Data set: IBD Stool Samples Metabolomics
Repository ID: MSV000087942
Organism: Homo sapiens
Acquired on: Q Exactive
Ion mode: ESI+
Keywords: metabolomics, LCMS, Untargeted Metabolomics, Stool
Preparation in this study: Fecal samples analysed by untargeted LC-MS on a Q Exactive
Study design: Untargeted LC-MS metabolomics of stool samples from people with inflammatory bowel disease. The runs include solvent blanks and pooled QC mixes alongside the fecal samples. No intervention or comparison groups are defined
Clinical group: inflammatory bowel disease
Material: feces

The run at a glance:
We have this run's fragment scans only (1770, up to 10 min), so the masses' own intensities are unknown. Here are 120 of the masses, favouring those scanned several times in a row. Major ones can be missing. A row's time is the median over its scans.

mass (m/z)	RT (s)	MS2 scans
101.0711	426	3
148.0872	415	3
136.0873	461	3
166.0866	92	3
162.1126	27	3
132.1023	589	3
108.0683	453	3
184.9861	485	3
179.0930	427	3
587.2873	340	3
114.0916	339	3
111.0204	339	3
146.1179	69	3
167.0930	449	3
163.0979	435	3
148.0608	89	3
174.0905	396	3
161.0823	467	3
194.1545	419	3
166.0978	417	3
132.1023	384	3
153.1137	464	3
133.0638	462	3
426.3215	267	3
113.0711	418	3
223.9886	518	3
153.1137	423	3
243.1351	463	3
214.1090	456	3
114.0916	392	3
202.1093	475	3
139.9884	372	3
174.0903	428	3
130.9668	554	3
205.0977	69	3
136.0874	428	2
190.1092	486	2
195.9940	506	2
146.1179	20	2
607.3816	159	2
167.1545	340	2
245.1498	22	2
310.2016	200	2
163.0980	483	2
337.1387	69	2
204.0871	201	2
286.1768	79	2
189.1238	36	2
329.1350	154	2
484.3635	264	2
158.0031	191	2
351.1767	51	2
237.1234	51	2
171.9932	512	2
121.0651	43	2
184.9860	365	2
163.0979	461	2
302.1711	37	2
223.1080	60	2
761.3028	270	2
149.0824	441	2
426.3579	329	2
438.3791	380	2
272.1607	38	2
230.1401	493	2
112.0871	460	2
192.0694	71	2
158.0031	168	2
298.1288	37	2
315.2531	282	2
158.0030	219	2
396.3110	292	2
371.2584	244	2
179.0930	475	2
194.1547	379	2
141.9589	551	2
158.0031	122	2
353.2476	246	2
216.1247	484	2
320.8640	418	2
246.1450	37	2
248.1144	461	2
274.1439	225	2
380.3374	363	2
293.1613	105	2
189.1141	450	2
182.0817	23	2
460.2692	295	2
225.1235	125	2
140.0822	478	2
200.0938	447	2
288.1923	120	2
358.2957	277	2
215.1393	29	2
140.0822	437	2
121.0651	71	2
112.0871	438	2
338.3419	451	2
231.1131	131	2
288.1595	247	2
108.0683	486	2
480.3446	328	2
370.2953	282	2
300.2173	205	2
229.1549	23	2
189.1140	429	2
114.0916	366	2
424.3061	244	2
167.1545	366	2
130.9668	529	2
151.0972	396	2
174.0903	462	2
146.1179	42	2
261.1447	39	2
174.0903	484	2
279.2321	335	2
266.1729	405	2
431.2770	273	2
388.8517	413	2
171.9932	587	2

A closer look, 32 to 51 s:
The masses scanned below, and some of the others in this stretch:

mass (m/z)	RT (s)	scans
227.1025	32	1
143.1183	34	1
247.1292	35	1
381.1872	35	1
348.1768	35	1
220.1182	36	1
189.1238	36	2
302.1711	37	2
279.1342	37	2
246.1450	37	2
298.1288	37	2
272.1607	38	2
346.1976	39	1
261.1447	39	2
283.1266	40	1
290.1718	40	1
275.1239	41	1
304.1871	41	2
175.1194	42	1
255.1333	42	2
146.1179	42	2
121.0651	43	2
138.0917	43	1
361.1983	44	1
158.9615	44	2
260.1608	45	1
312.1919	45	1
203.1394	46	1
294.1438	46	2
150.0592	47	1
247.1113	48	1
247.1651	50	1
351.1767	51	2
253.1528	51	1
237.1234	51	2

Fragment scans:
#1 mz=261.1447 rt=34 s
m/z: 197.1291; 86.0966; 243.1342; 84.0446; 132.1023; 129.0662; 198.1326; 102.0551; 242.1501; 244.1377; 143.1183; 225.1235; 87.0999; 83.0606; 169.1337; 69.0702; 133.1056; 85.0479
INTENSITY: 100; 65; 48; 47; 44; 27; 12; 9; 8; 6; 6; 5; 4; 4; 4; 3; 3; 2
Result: The ion is C11H21N2O5+. Estimated probability 1.00. Class: Carboxylic acids and derivatives.
Assigned peaks:
m/z 84.0446 C4H6NO+
m/z 86.0966 C5H12N+
m/z 102.0551 C4H8NO2+
m/z 129.0662 C5H9N2O2+
m/z 132.1023 C6H14NO2+
m/z 143.1183 C7H15N2O+
m/z 197.1291 C10H17N2O2+ (CH2O2 + H2O lost)
m/z 225.1235 C11H17N2O3+ (2 H2O lost)
m/z 243.1342 C11H19N2O4+ (H2O lost)

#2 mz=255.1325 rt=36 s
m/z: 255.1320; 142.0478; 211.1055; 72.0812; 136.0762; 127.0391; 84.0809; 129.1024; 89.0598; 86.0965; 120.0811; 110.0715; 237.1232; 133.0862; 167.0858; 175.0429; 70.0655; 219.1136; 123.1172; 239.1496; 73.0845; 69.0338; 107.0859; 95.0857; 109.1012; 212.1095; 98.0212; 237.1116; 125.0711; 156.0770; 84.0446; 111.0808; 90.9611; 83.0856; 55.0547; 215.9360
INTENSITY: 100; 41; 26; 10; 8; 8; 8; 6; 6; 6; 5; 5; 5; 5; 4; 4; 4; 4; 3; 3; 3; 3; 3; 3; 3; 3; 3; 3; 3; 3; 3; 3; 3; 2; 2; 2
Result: Likely formula C10H20N2O4 ([M+Na]+, ion C10H20N2NaO4+). Estimated probability 0.92. Class: Carboxylic acids and derivatives.
Assigned peaks:
m/z 55.0547 C4H7+
m/z 69.0338 C4H5O+
m/z 70.0655 C4H8N+
m/z 72.0812 C4H10N+
m/z 83.0856 C6H11+
m/z 84.0446 C4H6NO+
m/z 84.0809 C5H10N+
m/z 86.0965 C5H12N+
m/z 89.0598 C4H9O2+
m/z 95.0857 C7H11+
m/z 98.0212 C2H5NNaO2+
m/z 107.0859 C8H11+
m/z 109.1012 C8H13+
m/z 111.0808 C7H11O+
m/z 120.0811 C8H10N+
m/z 123.1172 C9H15+
m/z 125.0711 C6H9N2O+
m/z 127.0391 C6H7O3+
m/z 129.1024 C6H13N2O+
m/z 133.0862 C6H13O3+
m/z 136.0762 C8H10NO+
m/z 142.0478 C4H9NNaO3+
m/z 211.1055 C8H16N2NaO3+ (C2H4O lost)
m/z 255.1320 precursor

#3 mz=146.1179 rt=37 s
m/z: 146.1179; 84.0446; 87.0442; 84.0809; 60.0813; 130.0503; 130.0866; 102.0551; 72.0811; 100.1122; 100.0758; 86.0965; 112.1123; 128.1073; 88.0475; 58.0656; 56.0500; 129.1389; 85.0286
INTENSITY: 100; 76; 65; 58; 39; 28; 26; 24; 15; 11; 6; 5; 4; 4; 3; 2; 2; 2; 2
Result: The ion is C7H16NO2+. Estimated probability 1.00.
Assigned peaks:
m/z 60.0813 C3H10N+ (C4H6O2 lost)
m/z 72.0811 C4H10N+ (C3H6O2 lost)
m/z 84.0446 C4H6NO+
m/z 84.0809 C5H10N+ (C2H6O2 lost)
m/z 86.0965 C5H12N+ (C2H4O2 lost)
m/z 87.0442 C4H7O2+ (C3H9N lost)
m/z 100.0758 C5H10NO+ (C2H6O lost)
m/z 100.1122 C6H14N+ (CH2O2 lost)
m/z 102.0551 C4H8NO2+ (C3H8 lost)
m/z 128.1073 C7H14NO+ (H2O lost)
m/z 130.0866 C6H12NO2+ (CH4 lost)
m/z 146.1179 precursor

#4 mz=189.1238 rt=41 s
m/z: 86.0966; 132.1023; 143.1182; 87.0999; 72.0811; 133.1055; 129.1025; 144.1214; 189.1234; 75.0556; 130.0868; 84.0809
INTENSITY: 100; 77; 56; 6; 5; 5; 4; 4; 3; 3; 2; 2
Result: The ion is C8H17N2O3+. Estimated probability 1.00. Class: Carboxylic acids and derivatives. May be an in-source fragment.
Assigned peaks:
m/z 72.0811 C4H10N+
m/z 86.0966 C5H12N+
m/z 129.1025 C6H13N2O+ (C2H4O2 lost)
m/z 132.1023 C6H14NO2+ (C2H3NO lost)
m/z 143.1182 C7H15N2O+ (CH2O2 lost)
m/z 189.1234 precursor

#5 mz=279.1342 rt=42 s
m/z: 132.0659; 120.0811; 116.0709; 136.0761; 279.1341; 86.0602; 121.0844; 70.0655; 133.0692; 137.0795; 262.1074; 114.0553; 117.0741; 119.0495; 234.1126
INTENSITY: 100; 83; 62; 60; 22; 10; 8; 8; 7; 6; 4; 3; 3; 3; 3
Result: Likely tyrosyl-proline, NC(Cc1ccc(O)cc1)C(=O)N1CCCC1C(=O)O or a close isomer (C14H18N2O4, [M+H]+). Estimated probability 0.71. Class: Carboxylic acids and derivatives.
Assigned peaks:
m/z 70.0655 C4H8N+
m/z 86.0602 C4H8NO+
m/z 116.0709 C5H10NO2+
m/z 120.0811 C8H10N+
m/z 132.0659 C5H10NO3+
m/z 136.0761 C8H10NO+
m/z 279.1341 precursor
Chance of each structure for C14H18N2O4 [M+H]+:
tyrosyl-proline, NC(Cc1ccc(O)cc1)C(=O)N1CCCC1C(=O)O: 0.32
NC(Cc1ccccc1)C(=O)N1CC(O)CC1C(=O)O: 0.12
not listed: 0.56

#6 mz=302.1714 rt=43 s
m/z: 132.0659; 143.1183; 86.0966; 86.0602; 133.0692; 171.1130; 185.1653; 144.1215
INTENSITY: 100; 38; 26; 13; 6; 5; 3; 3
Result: Likely formula C13H23N3O5 ([M+H]+, ion C13H24N3O5+). Estimated probability 0.99. Class: Carboxylic acids and derivatives.
Assigned peaks:
m/z 86.0602 C4H8NO+
m/z 86.0966 C5H12N+
m/z 132.0659 C5H10NO3+
m/z 143.1183 C7H15N2O+
m/z 171.1130 C8H15N2O2+
Chance of each structure for C13H23N3O5 [M+H]+:
CC(C)CC(NC(=O)CN)C(=O)N1CC(O)CC1C(=O)O: 0.27
CCC(C)C(NC(=O)CN)C(=O)N1CC(O)CC1C(=O)O (in silico): 0.06
not listed: 0.67

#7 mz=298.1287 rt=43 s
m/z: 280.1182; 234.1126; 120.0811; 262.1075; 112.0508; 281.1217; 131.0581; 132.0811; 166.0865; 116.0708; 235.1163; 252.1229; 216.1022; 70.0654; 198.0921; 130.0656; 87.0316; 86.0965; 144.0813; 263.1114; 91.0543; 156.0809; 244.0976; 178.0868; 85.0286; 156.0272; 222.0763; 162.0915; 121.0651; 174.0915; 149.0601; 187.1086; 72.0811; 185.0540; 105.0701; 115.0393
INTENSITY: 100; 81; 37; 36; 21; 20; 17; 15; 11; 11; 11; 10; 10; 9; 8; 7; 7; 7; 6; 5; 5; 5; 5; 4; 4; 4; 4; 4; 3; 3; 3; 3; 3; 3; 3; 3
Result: Likely formula C14H19NO6 ([M+H]+, ion C14H20NO6+). Estimated probability 0.95. Class: Carboxylic acids and derivatives.
Assigned peaks:
m/z 70.0654 C4H8N+
m/z 85.0286 C4H5O2+
m/z 86.0965 C5H12N+
m/z 91.0543 C7H7+
m/z 116.0708 C5H10NO2+
m/z 120.0811 C8H10N+
m/z 130.0656 C9H8N+
m/z 132.0811 C9H10N+
m/z 144.0813 C10H10N+
m/z 156.0809 C11H10N+
m/z 166.0865 C9H12NO2+
m/z 178.0868 C10H12NO2+
m/z 198.0921 C13H12NO+
m/z 216.1022 C13H14NO2+
m/z 222.0763 C11H12NO4+ (C3H8O2 lost)
m/z 234.1126 C13H16NO3+ (CH2O2 + H2O lost)
m/z 244.0976 C14H14NO3+ (3 H2O lost)
m/z 252.1229 C13H18NO4+ (CH2O2 lost)
m/z 262.1075 C14H16NO4+ (2 H2O lost)
m/z 280.1182 C14H18NO5+ (H2O lost)
Chance of each structure for C14H19NO6 [M+H]+:
O=C(O)C(Cc1ccccc1)NCC1(O)OCC(O)C1O: 0.24
O=C(O)C(Cc1ccccc1)NCC(=O)C(O)C(O)CO: 0.19
not listed: 0.57

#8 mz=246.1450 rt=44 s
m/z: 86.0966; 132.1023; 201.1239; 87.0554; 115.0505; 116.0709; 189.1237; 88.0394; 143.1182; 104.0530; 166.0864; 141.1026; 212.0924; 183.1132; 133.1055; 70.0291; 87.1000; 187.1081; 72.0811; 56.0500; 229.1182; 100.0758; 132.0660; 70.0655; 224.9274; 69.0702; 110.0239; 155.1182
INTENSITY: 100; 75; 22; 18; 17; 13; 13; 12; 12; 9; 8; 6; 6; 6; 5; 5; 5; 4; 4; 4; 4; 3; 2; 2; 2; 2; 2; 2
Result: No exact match. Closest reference: aspartylleucine, CC(C)CC(NC(=O)C(N)CC(=O)O)C(=O)O ([M+H]+ 247.1288), shifted by -0.9840 (+HN -O). (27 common, 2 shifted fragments) Likely C10H19N3O4, observed as [M+H]+. Likely change: O replaced by NH (such as acid to amide). The link is tentative.
Assigned peaks:
m/z 56.0500 C3H6N+
m/z 69.0702 C5H9+
m/z 70.0291 C3H4NO+
m/z 70.0655 C4H8N+
m/z 72.0811 C4H10N+
m/z 86.0966 C5H12N+
m/z 87.0554 C3H7N2O+
m/z 88.0394 C3H6NO2+
m/z 110.0239 C5H4NO2+
m/z 115.0505 C4H7N2O2+
m/z 116.0709 C5H10NO2+
m/z 132.1023 C6H14NO2+
m/z 141.1026 C7H13N2O+
m/z 143.1182 C7H15N2O+
m/z 155.1182 C8H15N2O+ (C2H5NO3 lost)
m/z 166.0864 C9H12NO2+
m/z 183.1132 C9H15N2O2+ (CH5NO2 lost)
m/z 187.1081 C8H15N2O3+ (C2H5NO lost)
m/z 189.1237 C8H17N2O3+ (C2H3NO lost)
m/z 201.1239 C9H17N2O3+ (CH3NO lost)
m/z 229.1182 C10H17N2O4+ (NH3 lost)

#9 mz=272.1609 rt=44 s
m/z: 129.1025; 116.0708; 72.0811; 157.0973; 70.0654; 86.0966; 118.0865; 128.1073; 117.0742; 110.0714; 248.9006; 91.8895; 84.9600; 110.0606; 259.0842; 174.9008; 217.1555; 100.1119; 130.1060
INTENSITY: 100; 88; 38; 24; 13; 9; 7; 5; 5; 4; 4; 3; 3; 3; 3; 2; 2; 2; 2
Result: Likely formula C12H21N3O4 ([M+H]+, ion C12H22N3O4+). Estimated probability 0.97.
Assigned peaks:
m/z 70.0654 C4H8N+
m/z 72.0811 C4H10N+
m/z 86.0966 C5H12N+
m/z 116.0708 C5H10NO2+
m/z 118.0865 C5H12NO2+
m/z 128.1073 C7H14NO+
m/z 129.1025 C6H13N2O+
m/z 157.0973 C7H13N2O2+
Chance of each structure for C12H21N3O4 [M+H]+:
Val-Gly-Pro, CC(C)C(N)C(=O)NCC(=O)N1CCCC1C(=O)O: 0.08
Gly-Val-Pro, CC(C)C(NC(=O)CN)C(=O)N1CCCC1C(=O)O: 0.08
not listed: 0.84

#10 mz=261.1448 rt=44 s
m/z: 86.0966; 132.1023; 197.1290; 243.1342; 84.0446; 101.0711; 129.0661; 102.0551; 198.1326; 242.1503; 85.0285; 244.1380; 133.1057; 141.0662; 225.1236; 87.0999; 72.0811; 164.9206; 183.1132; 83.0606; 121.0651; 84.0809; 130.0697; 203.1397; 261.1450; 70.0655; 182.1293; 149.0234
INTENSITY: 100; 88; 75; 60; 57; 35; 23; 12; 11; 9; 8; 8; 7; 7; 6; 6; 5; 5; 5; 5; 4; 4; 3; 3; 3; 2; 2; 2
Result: Likely formula C11H20N2O5 ([M+H]+, ion C11H21N2O5+). Estimated probability 0.97. Class: Carboxylic acids and derivatives.
Assigned peaks:
m/z 72.0811 C4H10N+
m/z 83.0606 C4H7N2+
m/z 84.0446 C4H6NO+
m/z 84.0809 C5H10N+
m/z 85.0285 C4H5O2+
m/z 86.0966 C5H12N+
m/z 101.0711 C4H9N2O+
m/z 102.0551 C4H8NO2+
m/z 121.0651 C8H9O+
m/z 129.0661 C5H9N2O2+
m/z 132.1023 C6H14NO2+
m/z 141.0662 C6H9N2O2+
m/z 183.1132 C9H15N2O2+ (C2H6O3 lost)
m/z 197.1290 C10H17N2O2+ (CH2O2 + H2O lost)
m/z 225.1236 C11H17N2O3+ (2 H2O lost)
m/z 243.1342 C11H19N2O4+ (H2O lost)
m/z 261.1450 precursor
Chance of each structure for C11H20N2O5 [M+H]+:
glutamylisoleucine, CCC(C)C(NC(=O)C(N)CCC(=O)O)C(=O)O: 0.43
Glu-Leu, CC(C)CC(NC(=O)C(N)CCC(=O)O)C(=O)O: 0.03
gamma-Glu-Ile, CCC(C)C(NC(=O)CCC(N)C(=O)O)C(=O)O: 0.03
not listed: 0.51

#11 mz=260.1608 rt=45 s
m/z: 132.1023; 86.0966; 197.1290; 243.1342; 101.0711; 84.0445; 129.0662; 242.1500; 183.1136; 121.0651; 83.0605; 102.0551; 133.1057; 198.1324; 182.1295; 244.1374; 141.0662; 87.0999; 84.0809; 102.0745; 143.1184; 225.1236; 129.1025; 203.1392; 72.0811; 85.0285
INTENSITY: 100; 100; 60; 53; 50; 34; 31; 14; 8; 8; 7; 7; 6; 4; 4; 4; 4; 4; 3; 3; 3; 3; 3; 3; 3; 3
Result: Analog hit: gamma-Glutamylleucine | CC(C)CC(N=C(O)CCC(N)C(=O)O)C(=O)O | [M+H]+ | delta -0.9840 | +HN -O. 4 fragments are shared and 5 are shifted. Likely C11H21N3O4, observed as [M+H]+. Reads as O replaced by NH (such as acid to amide). The link is tentative.
Assigned peaks:
m/z 83.0605 C4H7N2+
m/z 84.0445 C4H6NO+
m/z 86.0966 C5H12N+
m/z 101.0711 C4H9N2O+
m/z 102.0551 C4H8NO2+
m/z 129.0662 C5H9N2O2+
m/z 132.1023 C6H14NO2+
m/z 141.0662 C6H9N2O2+
m/z 197.1290 C10H17N2O2+ (CH5NO2 lost)
m/z 242.1500 C11H20N3O3+ (H2O lost)
m/z 243.1342 C11H19N2O4+ (NH3 lost)

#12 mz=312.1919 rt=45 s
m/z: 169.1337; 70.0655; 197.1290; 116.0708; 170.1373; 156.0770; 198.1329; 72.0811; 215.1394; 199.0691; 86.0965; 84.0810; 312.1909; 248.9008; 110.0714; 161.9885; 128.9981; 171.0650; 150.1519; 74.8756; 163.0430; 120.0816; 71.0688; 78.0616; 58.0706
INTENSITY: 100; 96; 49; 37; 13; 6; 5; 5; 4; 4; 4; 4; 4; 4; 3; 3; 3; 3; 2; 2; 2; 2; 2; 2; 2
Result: Tentatively Pro-Val-Pro, CC(C)C(NC(=O)C1CCCN1)C(=O)N1CCCC1C(=O)O or a related isomer (C15H25N3O4, [M+H]+). Estimated probability 0.61. Class: Carboxylic acids and derivatives.
Assigned peaks:
m/z 70.0655 C4H8N+
m/z 72.0811 C4H10N+
m/z 84.0810 C5H10N+
m/z 86.0965 C5H12N+
m/z 116.0708 C5H10NO2+
m/z 156.0770 C6H10N3O2+
m/z 169.1337 C9H17N2O+
m/z 197.1290 C10H17N2O2+
m/z 215.1394 C10H19N2O3+ (C5H7NO lost)
m/z 312.1909 precursor

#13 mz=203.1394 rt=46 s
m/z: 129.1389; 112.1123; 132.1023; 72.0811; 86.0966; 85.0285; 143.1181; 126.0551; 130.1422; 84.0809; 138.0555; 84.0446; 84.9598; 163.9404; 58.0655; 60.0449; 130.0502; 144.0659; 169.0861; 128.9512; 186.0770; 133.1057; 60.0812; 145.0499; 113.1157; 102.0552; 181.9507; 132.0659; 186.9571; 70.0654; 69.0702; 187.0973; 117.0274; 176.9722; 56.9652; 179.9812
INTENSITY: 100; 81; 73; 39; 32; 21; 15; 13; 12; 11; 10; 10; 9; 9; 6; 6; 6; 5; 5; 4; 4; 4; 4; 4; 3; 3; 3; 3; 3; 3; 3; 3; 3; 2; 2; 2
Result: Likely formula C9H18N2O3 ([M+H]+, ion C9H19N2O3+). Estimated probability 0.94. Class: Carboxylic acids and derivatives.
Assigned peaks:
m/z 58.0655 C3H8N+
m/z 60.0449 C2H6NO+
m/z 60.0812 C3H10N+
m/z 72.0811 C4H10N+
m/z 84.0446 C4H6NO+
m/z 84.0809 C5H10N+
m/z 85.0285 C4H5O2+
m/z 86.0966 C5H12N+
m/z 112.1123 C7H14N+ (C2H5NO3 lost)
m/z 126.0551 C6H8NO2+
m/z 129.1389 C7H17N2+ (C2H2O3 lost)
m/z 130.0502 C5H8NO3+ (C4H11N lost)
m/z 132.1023 C6H14NO2+ (C3H5NO lost)
m/z 143.1181 C7H15N2O+ (C2H4O2 lost)
m/z 144.0659 C6H10NO3+ (C3H9N lost)
Chance of each structure for C9H18N2O3 [M+H]+:
Ala-Leu, CC(C)CC(NC(=O)C(C)N)C(=O)O: 0.18
Ala-Ile, CCC(C)C(NC(=O)C(C)N)C(=O)O: 0.18
not listed: 0.64

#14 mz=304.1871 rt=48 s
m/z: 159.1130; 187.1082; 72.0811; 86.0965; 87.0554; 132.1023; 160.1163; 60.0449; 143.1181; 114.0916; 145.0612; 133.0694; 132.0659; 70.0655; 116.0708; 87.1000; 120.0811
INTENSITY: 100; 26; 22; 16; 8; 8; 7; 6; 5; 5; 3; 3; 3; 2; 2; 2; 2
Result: Tentatively Ser-Val-Val, CC(C)C(NC(=O)C(NC(=O)C(N)CO)C(C)C)C(=O)O or a related isomer (C13H25N3O5, [M+H]+). Estimated probability 0.63.
Assigned peaks:
m/z 60.0449 C2H6NO+
m/z 72.0811 C4H10N+
m/z 86.0965 C5H12N+
m/z 87.0554 C3H7N2O+
m/z 114.0916 C6H12NO+
m/z 132.1023 C6H14NO2+
m/z 143.1181 C7H15N2O+
m/z 159.1130 C7H15N2O2+
m/z 187.1082 C8H15N2O3+

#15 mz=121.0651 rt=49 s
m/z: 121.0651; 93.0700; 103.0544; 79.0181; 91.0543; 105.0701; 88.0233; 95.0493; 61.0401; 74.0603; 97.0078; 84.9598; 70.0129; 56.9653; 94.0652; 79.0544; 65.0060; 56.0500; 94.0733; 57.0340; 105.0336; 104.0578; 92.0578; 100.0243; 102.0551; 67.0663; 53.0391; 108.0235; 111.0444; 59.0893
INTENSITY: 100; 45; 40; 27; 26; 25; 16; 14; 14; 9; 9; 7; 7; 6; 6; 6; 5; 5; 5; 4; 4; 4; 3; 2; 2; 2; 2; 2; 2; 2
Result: The ion is C8H9O+. Estimated probability 1.00.
Assigned peaks:
m/z 53.0391 C4H5+ (C4H4O lost)
m/z 57.0340 C3H5O+ (C5H4 lost)
m/z 79.0181 C5H3O+ (C3H6 lost)
m/z 79.0544 C6H7+ (C2H2O lost)
m/z 91.0543 C7H7+ (CH2O lost)
m/z 93.0700 C7H9+ (CO lost)
m/z 95.0493 C6H7O+ (C2H2 lost)
m/z 103.0544 C8H7+ (H2O lost)
m/z 105.0336 C7H5O+ (CH4 lost)
m/z 121.0651 precursor

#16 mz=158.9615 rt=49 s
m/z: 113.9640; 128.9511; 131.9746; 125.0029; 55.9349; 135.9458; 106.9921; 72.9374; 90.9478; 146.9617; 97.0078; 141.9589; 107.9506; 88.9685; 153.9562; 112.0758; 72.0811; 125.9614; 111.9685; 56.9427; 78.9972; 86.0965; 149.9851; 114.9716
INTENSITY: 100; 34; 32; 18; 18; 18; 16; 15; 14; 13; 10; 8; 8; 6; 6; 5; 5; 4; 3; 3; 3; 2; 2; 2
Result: Likely salt cluster ion. Estimated probability 0.80.

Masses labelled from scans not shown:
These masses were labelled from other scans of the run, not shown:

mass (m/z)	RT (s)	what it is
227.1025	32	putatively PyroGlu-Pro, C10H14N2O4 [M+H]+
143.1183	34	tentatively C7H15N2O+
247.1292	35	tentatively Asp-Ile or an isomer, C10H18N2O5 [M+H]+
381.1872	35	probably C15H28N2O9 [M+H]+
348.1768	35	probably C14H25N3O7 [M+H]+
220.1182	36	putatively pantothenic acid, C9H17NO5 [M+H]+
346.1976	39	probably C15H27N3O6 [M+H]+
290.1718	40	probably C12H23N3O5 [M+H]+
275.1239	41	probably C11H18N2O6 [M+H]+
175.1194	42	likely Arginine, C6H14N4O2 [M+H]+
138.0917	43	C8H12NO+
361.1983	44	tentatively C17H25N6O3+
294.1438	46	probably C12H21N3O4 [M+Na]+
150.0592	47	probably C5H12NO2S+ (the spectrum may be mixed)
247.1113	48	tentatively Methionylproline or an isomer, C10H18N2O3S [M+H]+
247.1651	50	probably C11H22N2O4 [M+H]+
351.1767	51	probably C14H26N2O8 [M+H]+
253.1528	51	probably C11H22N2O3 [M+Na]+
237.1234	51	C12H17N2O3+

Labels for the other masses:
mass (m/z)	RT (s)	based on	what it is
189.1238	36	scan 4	C8H17N2O3+
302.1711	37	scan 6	probably C13H23N3O5 [M+H]+
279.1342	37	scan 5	likely tyrosyl-proline or an isomer, C14H18N2O4 [M+H]+
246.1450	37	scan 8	probably C10H19N3O4 [M+H]+
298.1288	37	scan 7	probably C14H19NO6 [M+H]+
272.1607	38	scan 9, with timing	probably [M+H-H2O]+ of the molecule that gives 290.1718 (C12H23N3O5)
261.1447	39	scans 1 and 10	probably C11H20N2O5 [M+H]+
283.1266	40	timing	probably [M+Na]+ of the molecule that gives 261.1447 (C11H20N2O5)
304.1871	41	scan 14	tentatively Ser-Val-Val or an isomer, C13H25N3O5 [M+H]+
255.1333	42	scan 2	probably C10H20N2O4 [M+Na]+
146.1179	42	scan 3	C7H16NO2+
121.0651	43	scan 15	C8H9O+
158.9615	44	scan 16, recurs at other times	probably a salt cluster ion (perhaps background, or a peak's tail)
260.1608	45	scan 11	probably C11H21N3O4 [M+H]+
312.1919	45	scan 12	tentatively Pro-Val-Pro or an isomer, C15H25N3O4 [M+H]+
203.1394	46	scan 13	probably C9H18N2O3 [M+H]+

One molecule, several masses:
- At 39 s, 2 masses probably come from one molecule, C11H20N2O5: 261.1447 [M+H]+ and 283.1266 [M+Na]+.
- At 40 s, 2 masses probably come from one molecule, C12H23N3O5: 290.1718 [M+H]+ and 272.1607 [M+H-H2O]+.